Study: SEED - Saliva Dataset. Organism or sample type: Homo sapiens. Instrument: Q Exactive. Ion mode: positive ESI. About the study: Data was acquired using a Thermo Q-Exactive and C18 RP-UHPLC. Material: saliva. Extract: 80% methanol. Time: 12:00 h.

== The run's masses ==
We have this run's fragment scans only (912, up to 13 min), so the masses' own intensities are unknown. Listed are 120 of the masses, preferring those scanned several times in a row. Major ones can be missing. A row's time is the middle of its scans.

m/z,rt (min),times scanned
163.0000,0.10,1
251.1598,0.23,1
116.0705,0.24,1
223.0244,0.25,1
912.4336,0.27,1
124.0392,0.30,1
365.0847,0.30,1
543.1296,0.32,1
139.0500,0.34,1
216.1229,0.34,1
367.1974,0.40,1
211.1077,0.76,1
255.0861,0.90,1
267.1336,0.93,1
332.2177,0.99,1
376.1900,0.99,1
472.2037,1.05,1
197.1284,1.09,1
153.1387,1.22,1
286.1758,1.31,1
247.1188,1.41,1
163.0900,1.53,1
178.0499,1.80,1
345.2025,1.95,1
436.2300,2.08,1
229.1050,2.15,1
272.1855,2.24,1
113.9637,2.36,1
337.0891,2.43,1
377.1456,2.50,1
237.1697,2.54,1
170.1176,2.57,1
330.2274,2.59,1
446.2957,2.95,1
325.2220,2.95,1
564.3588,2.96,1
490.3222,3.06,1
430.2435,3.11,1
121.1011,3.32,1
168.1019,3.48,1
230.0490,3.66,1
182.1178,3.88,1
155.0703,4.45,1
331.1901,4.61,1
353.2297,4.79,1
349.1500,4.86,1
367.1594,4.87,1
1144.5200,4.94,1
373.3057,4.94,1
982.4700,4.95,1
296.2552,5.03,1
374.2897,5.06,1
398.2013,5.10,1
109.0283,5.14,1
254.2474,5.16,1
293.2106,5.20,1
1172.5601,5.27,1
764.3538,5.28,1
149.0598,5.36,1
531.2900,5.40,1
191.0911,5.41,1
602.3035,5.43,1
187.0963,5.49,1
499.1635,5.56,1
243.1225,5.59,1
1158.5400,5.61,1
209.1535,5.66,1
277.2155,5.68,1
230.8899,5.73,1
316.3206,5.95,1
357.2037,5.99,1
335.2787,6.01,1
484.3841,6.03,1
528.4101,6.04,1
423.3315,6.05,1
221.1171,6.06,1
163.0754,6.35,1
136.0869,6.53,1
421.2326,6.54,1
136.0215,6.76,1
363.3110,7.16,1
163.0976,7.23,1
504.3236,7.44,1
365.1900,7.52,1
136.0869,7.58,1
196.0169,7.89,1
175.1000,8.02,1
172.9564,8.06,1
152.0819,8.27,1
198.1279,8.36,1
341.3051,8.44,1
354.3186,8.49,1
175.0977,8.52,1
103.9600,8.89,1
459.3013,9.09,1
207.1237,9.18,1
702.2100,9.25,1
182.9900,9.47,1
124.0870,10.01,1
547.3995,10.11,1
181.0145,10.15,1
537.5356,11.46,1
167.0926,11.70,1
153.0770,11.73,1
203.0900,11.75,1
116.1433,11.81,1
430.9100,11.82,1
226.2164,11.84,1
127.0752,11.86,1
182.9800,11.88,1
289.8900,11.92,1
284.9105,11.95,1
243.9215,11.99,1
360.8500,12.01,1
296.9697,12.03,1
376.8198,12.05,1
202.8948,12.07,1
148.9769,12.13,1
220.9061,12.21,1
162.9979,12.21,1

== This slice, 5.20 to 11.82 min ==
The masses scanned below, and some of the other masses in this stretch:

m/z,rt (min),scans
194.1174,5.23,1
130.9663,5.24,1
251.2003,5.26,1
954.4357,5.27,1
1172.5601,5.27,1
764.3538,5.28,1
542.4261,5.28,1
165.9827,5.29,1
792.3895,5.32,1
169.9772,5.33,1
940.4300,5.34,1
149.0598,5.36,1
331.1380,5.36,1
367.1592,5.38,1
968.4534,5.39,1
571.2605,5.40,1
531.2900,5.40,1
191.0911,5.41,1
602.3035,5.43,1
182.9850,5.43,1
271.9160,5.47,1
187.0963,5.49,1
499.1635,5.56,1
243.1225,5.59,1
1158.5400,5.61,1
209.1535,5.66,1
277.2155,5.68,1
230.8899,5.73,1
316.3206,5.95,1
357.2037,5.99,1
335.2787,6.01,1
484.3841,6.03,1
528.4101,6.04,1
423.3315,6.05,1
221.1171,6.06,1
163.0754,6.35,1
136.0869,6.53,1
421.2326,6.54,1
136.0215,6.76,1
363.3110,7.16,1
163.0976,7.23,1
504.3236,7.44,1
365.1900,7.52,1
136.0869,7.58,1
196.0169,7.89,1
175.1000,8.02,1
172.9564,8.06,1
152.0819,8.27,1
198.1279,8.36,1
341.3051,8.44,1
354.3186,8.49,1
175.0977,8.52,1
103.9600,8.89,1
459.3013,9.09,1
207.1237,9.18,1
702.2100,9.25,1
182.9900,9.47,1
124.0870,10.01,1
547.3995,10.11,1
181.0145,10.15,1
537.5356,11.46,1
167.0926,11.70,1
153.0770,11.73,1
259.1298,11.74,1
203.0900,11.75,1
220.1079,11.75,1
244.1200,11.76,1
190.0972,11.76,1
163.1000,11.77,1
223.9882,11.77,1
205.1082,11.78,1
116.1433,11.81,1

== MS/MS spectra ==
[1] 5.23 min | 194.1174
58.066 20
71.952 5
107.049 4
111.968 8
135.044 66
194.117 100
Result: [M]+ of C11H16NO2; best candidate, uncertain: (4-carboxyphenyl)methyl-trimethylazanium, C[N+](C)(C)Cc1ccc(C(=O)O)cc1. Estimated probability 0.57.
Peaks:
- 58.066: C3H8N+
- 107.049: C7H7O+
- 135.044: C8H7O2+
- 194.117: C11H16NO2+ (precursor)
Structure candidates for C11H16NO2 [M]+, most likely first:
- (4-carboxyphenyl)methyl-trimethylazanium, C[N+](C)(C)Cc1ccc(C(=O)O)cc1: 57%
- (3-carboxyphenyl)methyl-trimethylazanium, C[N+](C)(C)Cc1cccc(C(=O)O)c1: 6%
- something else: 37%

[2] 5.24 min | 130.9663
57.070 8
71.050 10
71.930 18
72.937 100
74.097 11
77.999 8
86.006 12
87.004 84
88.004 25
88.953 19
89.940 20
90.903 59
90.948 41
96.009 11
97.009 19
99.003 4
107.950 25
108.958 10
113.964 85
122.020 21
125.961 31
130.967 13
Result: Probably not a sample metabolite as such: iron adduct ion, FeC2H5NO2+. Estimated probability 0.97.

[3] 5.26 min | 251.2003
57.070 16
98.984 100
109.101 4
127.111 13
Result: The ion is C16H27O2+. Some main peaks are unassigned, so the spectrum may be mixed.

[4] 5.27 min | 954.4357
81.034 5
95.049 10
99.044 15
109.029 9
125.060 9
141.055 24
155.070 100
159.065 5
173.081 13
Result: By mass alone: 155.070 C8H11O3+, 141.055 C7H9O3+, 125.060 C7H9O2+, 109.029 C6H5O2+, 99.044 C5H7O2+, 95.049 C6H7O+, 81.034 C5H5O+. Formula: undetermined. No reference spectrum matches.

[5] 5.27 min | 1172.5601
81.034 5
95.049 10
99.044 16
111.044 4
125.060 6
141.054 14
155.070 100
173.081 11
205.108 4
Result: By mass alone: 173.081 C8H13O4+, 155.070 C8H11O3+, 141.054 C7H9O3+, 125.060 C7H9O2+, 99.044 C5H7O2+, 95.049 C6H7O+. Formula: undetermined. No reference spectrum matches.

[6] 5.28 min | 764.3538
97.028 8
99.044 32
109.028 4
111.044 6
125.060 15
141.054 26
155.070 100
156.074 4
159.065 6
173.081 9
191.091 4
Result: Ion C31H58NO20+, likely [M+NH4]+ of C31H54O20; structure open. Estimated probability 0.83.
Peaks:
- 97.028: C5H5O2+
- 99.044: C5H7O2+
- 109.028: C6H5O2+
- 111.044: C6H7O2+
- 125.060: C7H9O2+
- 141.054: C7H9O3+
- 155.070: C8H11O3+
- 159.065: C7H11O4+
- 173.081: C8H13O4+
- 191.091: C8H15O5+

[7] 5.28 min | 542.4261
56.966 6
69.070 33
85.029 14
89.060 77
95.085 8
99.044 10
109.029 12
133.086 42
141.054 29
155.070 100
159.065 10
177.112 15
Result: Tentative composition C27H60NO9+. The call may need more than this one scan. Estimated probability 0.68.
Peaks:
- 69.070: C5H9+
- 85.029: C4H5O2+
- 89.060: C4H9O2+
- 95.085: C7H11+
- 99.044: C5H7O2+
- 109.029: C6H5O2+
- 133.086: C6H13O3+
- 141.054: C7H9O3+
- 155.070: C8H11O3+
- 159.065: C7H11O4+
- 177.112: C8H17O4+
Structure candidates for C27H56O9 [M+NH4]+, most likely first:
- CCCOC(C)COC(C)COC(C)COC(C)COC(C)COC(C)COC(C)COC(C)CO: 13%
- CC(O)COC(C)COC(C)COC(C)COC(C)COC(C)COC(C)COC(C)COC(C)C (in silico): 10%
- something else: 77%

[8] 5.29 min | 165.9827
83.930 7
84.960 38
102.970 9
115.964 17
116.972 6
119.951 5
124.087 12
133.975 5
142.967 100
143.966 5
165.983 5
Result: Likely inorganic or metal-containing ion. Estimated probability 0.80.

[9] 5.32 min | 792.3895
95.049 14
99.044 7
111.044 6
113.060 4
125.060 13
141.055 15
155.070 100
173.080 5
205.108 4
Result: By mass alone: 155.070 C8H11O3+, 141.055 C7H9O3+, 125.060 C7H9O2+, 111.044 C6H7O2+, 99.044 C5H7O2+, 95.049 C6H7O+. Formula: undetermined. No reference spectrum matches.

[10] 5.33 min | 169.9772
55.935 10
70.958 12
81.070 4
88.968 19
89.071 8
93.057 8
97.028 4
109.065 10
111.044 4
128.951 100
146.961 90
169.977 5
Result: Likely inorganic or metal-containing ion. Estimated probability 0.80.

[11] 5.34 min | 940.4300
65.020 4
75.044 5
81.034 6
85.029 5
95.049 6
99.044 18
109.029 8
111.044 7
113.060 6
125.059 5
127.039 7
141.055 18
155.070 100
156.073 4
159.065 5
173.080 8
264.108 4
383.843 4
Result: By mass alone: 155.070 C8H11O3+, 141.055 C7H9O3+, 127.039 C6H7O3+, 113.060 C6H9O2+, 111.044 C6H7O2+, 109.029 C6H5O2+, 99.044 C5H7O2+, 95.049 C6H7O+, 85.029 C4H5O2+, 81.034 C5H5O+. Formula: undetermined. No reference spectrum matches.

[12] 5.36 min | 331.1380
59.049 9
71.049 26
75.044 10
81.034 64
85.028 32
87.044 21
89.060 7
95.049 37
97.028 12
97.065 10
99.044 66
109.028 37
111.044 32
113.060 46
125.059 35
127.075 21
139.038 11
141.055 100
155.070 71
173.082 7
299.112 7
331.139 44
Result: Tentative composition C15H23O8+. Estimated probability 0.59.
Peaks:
- 59.049: C3H7O+
- 71.049: C4H7O+
- 75.044: C3H7O2+
- 81.034: C5H5O+
- 85.028: C4H5O2+
- 87.044: C4H7O2+
- 89.060: C4H9O2+
- 95.049: C6H7O+
- 97.028: C5H5O2+
- 97.065: C6H9O+
- 99.044: C5H7O2+
- 109.028: C6H5O2+
- 111.044: C6H7O2+
- 113.060: C6H9O2+
- 125.059: C7H9O2+
- 127.075: C7H11O2+
- 139.038: C7H7O3+
- 141.055: C7H9O3+
- 155.070: C8H11O3+
- 173.082: C8H13O4+
- 299.112: C14H19O7+
- 331.139: C15H23O8+ (precursor)

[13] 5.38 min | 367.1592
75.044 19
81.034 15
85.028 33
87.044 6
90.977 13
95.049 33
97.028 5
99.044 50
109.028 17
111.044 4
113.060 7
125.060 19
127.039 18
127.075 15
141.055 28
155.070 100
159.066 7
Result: Tentative composition C15H27O10+. Estimated probability 0.88.
Peaks:
- 75.044: C3H7O2+
- 81.034: C5H5O+
- 85.028: C4H5O2+
- 87.044: C4H7O2+
- 95.049: C6H7O+
- 97.028: C5H5O2+
- 99.044: C5H7O2+
- 109.028: C6H5O2+
- 111.044: C6H7O2+
- 113.060: C6H9O2+
- 125.060: C7H9O2+
- 127.039: C6H7O3+
- 127.075: C7H11O2+
- 141.055: C7H9O3+
- 155.070: C8H11O3+
- 159.066: C7H11O4+

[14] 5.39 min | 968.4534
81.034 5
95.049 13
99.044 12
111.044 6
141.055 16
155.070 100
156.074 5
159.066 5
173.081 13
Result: By mass alone: 155.070 C8H11O3+, 141.055 C7H9O3+, 111.044 C6H7O2+, 99.044 C5H7O2+, 95.049 C6H7O+, 81.034 C5H5O+. Formula: undetermined. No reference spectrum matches.

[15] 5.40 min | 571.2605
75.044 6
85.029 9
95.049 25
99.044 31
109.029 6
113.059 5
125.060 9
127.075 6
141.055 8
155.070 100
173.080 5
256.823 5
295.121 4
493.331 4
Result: Ion C24H43O15+, likely [M+H]+ of C24H42O15; structure open. Estimated probability 0.74.
Peaks:
- 75.044: C3H7O2+
- 85.029: C4H5O2+
- 95.049: C6H7O+
- 99.044: C5H7O2+
- 109.029: C6H5O2+
- 113.059: C6H9O2+
- 125.060: C7H9O2+
- 127.075: C7H11O2+
- 141.055: C7H9O3+
- 155.070: C8H11O3+
- 173.080: C8H13O4+
Structure candidates for C24H44O16 [M+H-H2O]+, most likely first:
- COCC1OC(OC2C(COC)OC(OC3C(COC)OC(O)C(OC)C3O)C(OC)C2O)C(OC)C(O)C1O: 14%
- COCC1OC(OC2C(COC)OC(OC3C(COC)OC(O)C(O)C3OC)C(O)C2OC)C(O)C(OC)C1O: 6%
- COC1C(O)OC(CO)C(OC2OC(CO)C(OC3OC(CO)C(O)C(OC)C3OC)C(OC)C2OC)C1OC: 4%
- something else: 76%

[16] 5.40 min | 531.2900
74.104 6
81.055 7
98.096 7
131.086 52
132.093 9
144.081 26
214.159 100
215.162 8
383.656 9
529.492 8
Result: By mass alone: 144.081 C10H10N+, 131.086 C10H11+, 98.096 C6H12N+. Formula: undetermined. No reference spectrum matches.

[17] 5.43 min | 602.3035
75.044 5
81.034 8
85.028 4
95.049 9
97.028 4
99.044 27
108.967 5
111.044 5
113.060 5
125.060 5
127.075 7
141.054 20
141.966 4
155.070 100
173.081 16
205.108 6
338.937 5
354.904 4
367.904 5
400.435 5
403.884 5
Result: Ion C25H48NO15+, likely [M+NH4]+ of C25H44O15; structure open. Estimated probability 0.88.
Peaks:
- 75.044: C3H7O2+
- 81.034: C5H5O+
- 85.028: C4H5O2+
- 95.049: C6H7O+
- 97.028: C5H5O2+
- 99.044: C5H7O2+
- 111.044: C6H7O2+
- 113.060: C6H9O2+
- 125.060: C7H9O2+
- 127.075: C7H11O2+
- 141.054: C7H9O3+
- 155.070: C8H11O3+
- 173.081: C8H13O4+
- 205.108: C9H17O5+

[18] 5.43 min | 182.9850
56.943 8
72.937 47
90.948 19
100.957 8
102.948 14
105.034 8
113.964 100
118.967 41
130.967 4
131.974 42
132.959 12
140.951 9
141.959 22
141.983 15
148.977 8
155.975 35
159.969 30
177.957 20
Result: Likely inorganic or metal-containing ion. Estimated probability 0.80.

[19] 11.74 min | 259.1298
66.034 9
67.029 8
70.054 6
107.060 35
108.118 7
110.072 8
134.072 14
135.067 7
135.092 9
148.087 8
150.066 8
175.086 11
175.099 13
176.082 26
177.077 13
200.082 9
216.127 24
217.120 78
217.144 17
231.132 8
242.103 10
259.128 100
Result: Losses from the precursor: NH3 to 242.103, C2H2O to 217.120. Formula candidates: C12H15N6O+ 0.54. Assuming C12H15N6O+: assigned product ions: 242.103 C12H12N5O+, 217.120 C10H13N6+, 200.082 C11H10N3O+, 177.077 C8H9N4O+, 176.082 C9H10N3O+, 175.099 C9H11N4+, 150.066 C7H8N3O+, 148.087 C8H10N3+, 135.092 C8H11N2+, 135.067 C6H7N4+, 134.072 C7H8N3+, 110.072 C5H8N3+, 107.060 C6H7N2+, 67.029 C3H3N2+, 66.034 C4H4N+. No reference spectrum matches.

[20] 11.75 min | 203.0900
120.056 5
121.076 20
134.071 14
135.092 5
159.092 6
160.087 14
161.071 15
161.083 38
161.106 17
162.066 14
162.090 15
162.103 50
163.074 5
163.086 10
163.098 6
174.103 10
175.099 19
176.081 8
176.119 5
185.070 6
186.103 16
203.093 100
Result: By mass alone: 135.092 C8H11N2+, 134.071 C7H8N3+, 121.076 C7H9N2+. Formula: undetermined. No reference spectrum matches.

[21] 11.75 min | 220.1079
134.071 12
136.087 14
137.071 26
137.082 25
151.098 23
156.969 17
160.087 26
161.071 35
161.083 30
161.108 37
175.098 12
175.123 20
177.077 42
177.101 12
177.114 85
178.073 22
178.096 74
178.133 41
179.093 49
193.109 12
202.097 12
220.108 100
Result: Tentative composition C11H14N3O2+. This ion alone may not settle the call.

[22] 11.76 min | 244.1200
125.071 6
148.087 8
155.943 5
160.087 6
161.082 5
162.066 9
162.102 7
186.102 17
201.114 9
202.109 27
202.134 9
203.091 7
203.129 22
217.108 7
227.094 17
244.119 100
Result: Losses from the precursor: NH3 to 227.094, HCN to 217.108, C2H2O to 202.109, HNCO to 201.114. By mass alone: 161.082 C8H9N4+, 160.087 C9H10N3+, 125.071 C6H9N2O+. Formula: undetermined. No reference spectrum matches.

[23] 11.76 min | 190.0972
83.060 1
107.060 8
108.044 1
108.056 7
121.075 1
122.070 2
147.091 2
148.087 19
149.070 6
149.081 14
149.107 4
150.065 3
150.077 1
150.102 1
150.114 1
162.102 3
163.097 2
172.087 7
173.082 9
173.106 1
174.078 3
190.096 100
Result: Losses from the precursor: H2O to 172.087, CO to 162.102, C2H2O to 148.087, HNCO to 147.091. By mass alone: 174.078 C8H8N5+, 172.087 C10H10N3+, 162.102 C9H12N3+, 148.087 C8H10N3+, 121.075 C7H9N2+, 108.056 C5H6N3+, 107.060 C6H7N2+, 83.060 C4H7N2+. Formula: undetermined. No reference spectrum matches.

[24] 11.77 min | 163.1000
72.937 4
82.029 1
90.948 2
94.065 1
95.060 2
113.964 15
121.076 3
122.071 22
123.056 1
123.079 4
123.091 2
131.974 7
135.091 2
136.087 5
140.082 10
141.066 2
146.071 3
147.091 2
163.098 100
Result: Formula: undetermined. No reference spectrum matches.

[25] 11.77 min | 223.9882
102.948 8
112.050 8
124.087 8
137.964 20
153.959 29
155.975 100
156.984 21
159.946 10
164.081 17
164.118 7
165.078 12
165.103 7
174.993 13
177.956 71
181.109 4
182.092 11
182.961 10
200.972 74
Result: Likely inorganic or metal-containing ion. Estimated probability 0.80.

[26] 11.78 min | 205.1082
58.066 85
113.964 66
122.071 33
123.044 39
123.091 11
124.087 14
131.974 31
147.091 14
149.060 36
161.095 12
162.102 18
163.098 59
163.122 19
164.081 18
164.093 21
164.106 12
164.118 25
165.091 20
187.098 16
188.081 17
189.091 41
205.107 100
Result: Tentative composition C10H13N4O+. This ion alone may not settle the call. Estimated probability 0.82.
Peaks:
- 58.066: C3H8N+
- 122.071: C6H8N3+
- 123.091: C7H11N2+
- 124.087: C6H10N3+
- 147.091: C9H11N2+
- 161.095: C9H11N3+•
- 162.102: C9H12N3+
- 163.098: C8H11N4+
- 164.081: C8H10N3O+
- 164.106: C8H12N4+•
- 165.091: C8H11N3O+•
- 187.098: C10H11N4+
- 189.091: C10H11N3O+•
- 205.107: C10H13N4O+ (precursor)

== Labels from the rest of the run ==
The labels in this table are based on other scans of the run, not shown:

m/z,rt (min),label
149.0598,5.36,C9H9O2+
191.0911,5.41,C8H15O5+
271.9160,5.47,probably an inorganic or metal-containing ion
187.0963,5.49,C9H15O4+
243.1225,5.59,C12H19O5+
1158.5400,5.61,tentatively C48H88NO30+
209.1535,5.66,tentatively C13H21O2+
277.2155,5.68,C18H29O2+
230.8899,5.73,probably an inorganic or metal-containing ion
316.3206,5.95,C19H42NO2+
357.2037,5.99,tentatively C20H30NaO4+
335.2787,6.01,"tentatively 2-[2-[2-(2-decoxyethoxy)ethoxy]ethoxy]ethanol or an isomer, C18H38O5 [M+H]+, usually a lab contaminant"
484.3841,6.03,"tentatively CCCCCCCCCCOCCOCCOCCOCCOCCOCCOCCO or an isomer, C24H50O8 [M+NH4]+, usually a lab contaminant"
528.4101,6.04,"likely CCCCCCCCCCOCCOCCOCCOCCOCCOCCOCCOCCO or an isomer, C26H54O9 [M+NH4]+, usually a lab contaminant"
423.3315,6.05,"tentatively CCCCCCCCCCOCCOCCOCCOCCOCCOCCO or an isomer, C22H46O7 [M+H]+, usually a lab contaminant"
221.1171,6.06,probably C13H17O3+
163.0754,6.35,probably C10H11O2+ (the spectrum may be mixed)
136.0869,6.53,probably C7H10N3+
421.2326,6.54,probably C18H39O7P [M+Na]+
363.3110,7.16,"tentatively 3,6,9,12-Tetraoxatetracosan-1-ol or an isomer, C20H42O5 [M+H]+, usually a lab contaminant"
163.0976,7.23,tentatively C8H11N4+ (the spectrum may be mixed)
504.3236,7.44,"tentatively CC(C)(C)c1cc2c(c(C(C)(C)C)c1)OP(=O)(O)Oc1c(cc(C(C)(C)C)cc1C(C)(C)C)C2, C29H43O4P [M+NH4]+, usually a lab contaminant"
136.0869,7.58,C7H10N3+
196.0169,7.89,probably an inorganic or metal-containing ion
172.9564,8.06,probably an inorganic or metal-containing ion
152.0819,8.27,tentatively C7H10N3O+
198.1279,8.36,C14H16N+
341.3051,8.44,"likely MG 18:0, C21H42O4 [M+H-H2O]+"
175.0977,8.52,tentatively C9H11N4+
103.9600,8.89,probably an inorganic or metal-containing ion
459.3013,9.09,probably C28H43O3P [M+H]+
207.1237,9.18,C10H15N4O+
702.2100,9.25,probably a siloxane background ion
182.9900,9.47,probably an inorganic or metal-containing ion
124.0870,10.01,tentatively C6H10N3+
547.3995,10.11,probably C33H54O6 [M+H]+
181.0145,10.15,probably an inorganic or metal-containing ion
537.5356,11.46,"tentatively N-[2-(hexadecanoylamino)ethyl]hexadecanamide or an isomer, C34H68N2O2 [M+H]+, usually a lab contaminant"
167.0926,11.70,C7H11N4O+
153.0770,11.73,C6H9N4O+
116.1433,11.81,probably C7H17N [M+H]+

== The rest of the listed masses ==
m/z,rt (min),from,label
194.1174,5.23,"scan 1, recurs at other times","tentatively (4-carboxyphenyl)methyl-trimethylazanium, C11H16NO2 [M]+, usually a lab contaminant (perhaps background, or a peak's tail)"
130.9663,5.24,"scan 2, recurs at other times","probably an iron adduct ion (perhaps background, or a peak's tail)"
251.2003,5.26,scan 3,probably C16H27O2+ (the spectrum may be mixed)
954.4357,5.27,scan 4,unassigned
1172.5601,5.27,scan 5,unassigned
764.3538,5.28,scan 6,probably C31H54O20 [M+NH4]+
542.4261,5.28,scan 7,tentatively C27H60NO9+
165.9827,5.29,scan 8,probably an inorganic or metal-containing ion
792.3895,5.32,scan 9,unassigned
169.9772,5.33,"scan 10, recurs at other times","probably an inorganic or metal-containing ion (perhaps background, or a peak's tail)"
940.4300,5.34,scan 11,unassigned
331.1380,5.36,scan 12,tentatively C15H23O8+
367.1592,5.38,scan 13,tentatively C15H27O10+
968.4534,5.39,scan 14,unassigned
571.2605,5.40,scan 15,probably C24H42O15 [M+H]+
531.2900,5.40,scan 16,unassigned
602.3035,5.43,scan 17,probably C25H44O15 [M+NH4]+
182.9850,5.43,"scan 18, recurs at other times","probably an inorganic or metal-containing ion (perhaps background, or a peak's tail)"
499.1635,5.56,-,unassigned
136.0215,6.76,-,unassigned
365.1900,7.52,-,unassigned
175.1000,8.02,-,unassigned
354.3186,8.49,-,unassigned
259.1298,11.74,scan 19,unassigned
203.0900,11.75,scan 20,unassigned
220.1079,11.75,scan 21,tentatively C11H14N3O2+
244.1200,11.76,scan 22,unassigned
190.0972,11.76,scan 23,unassigned
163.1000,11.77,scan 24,unassigned
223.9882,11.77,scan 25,probably an inorganic or metal-containing ion
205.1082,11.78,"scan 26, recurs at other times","tentatively C10H13N4O+ (perhaps background, or a peak's tail)"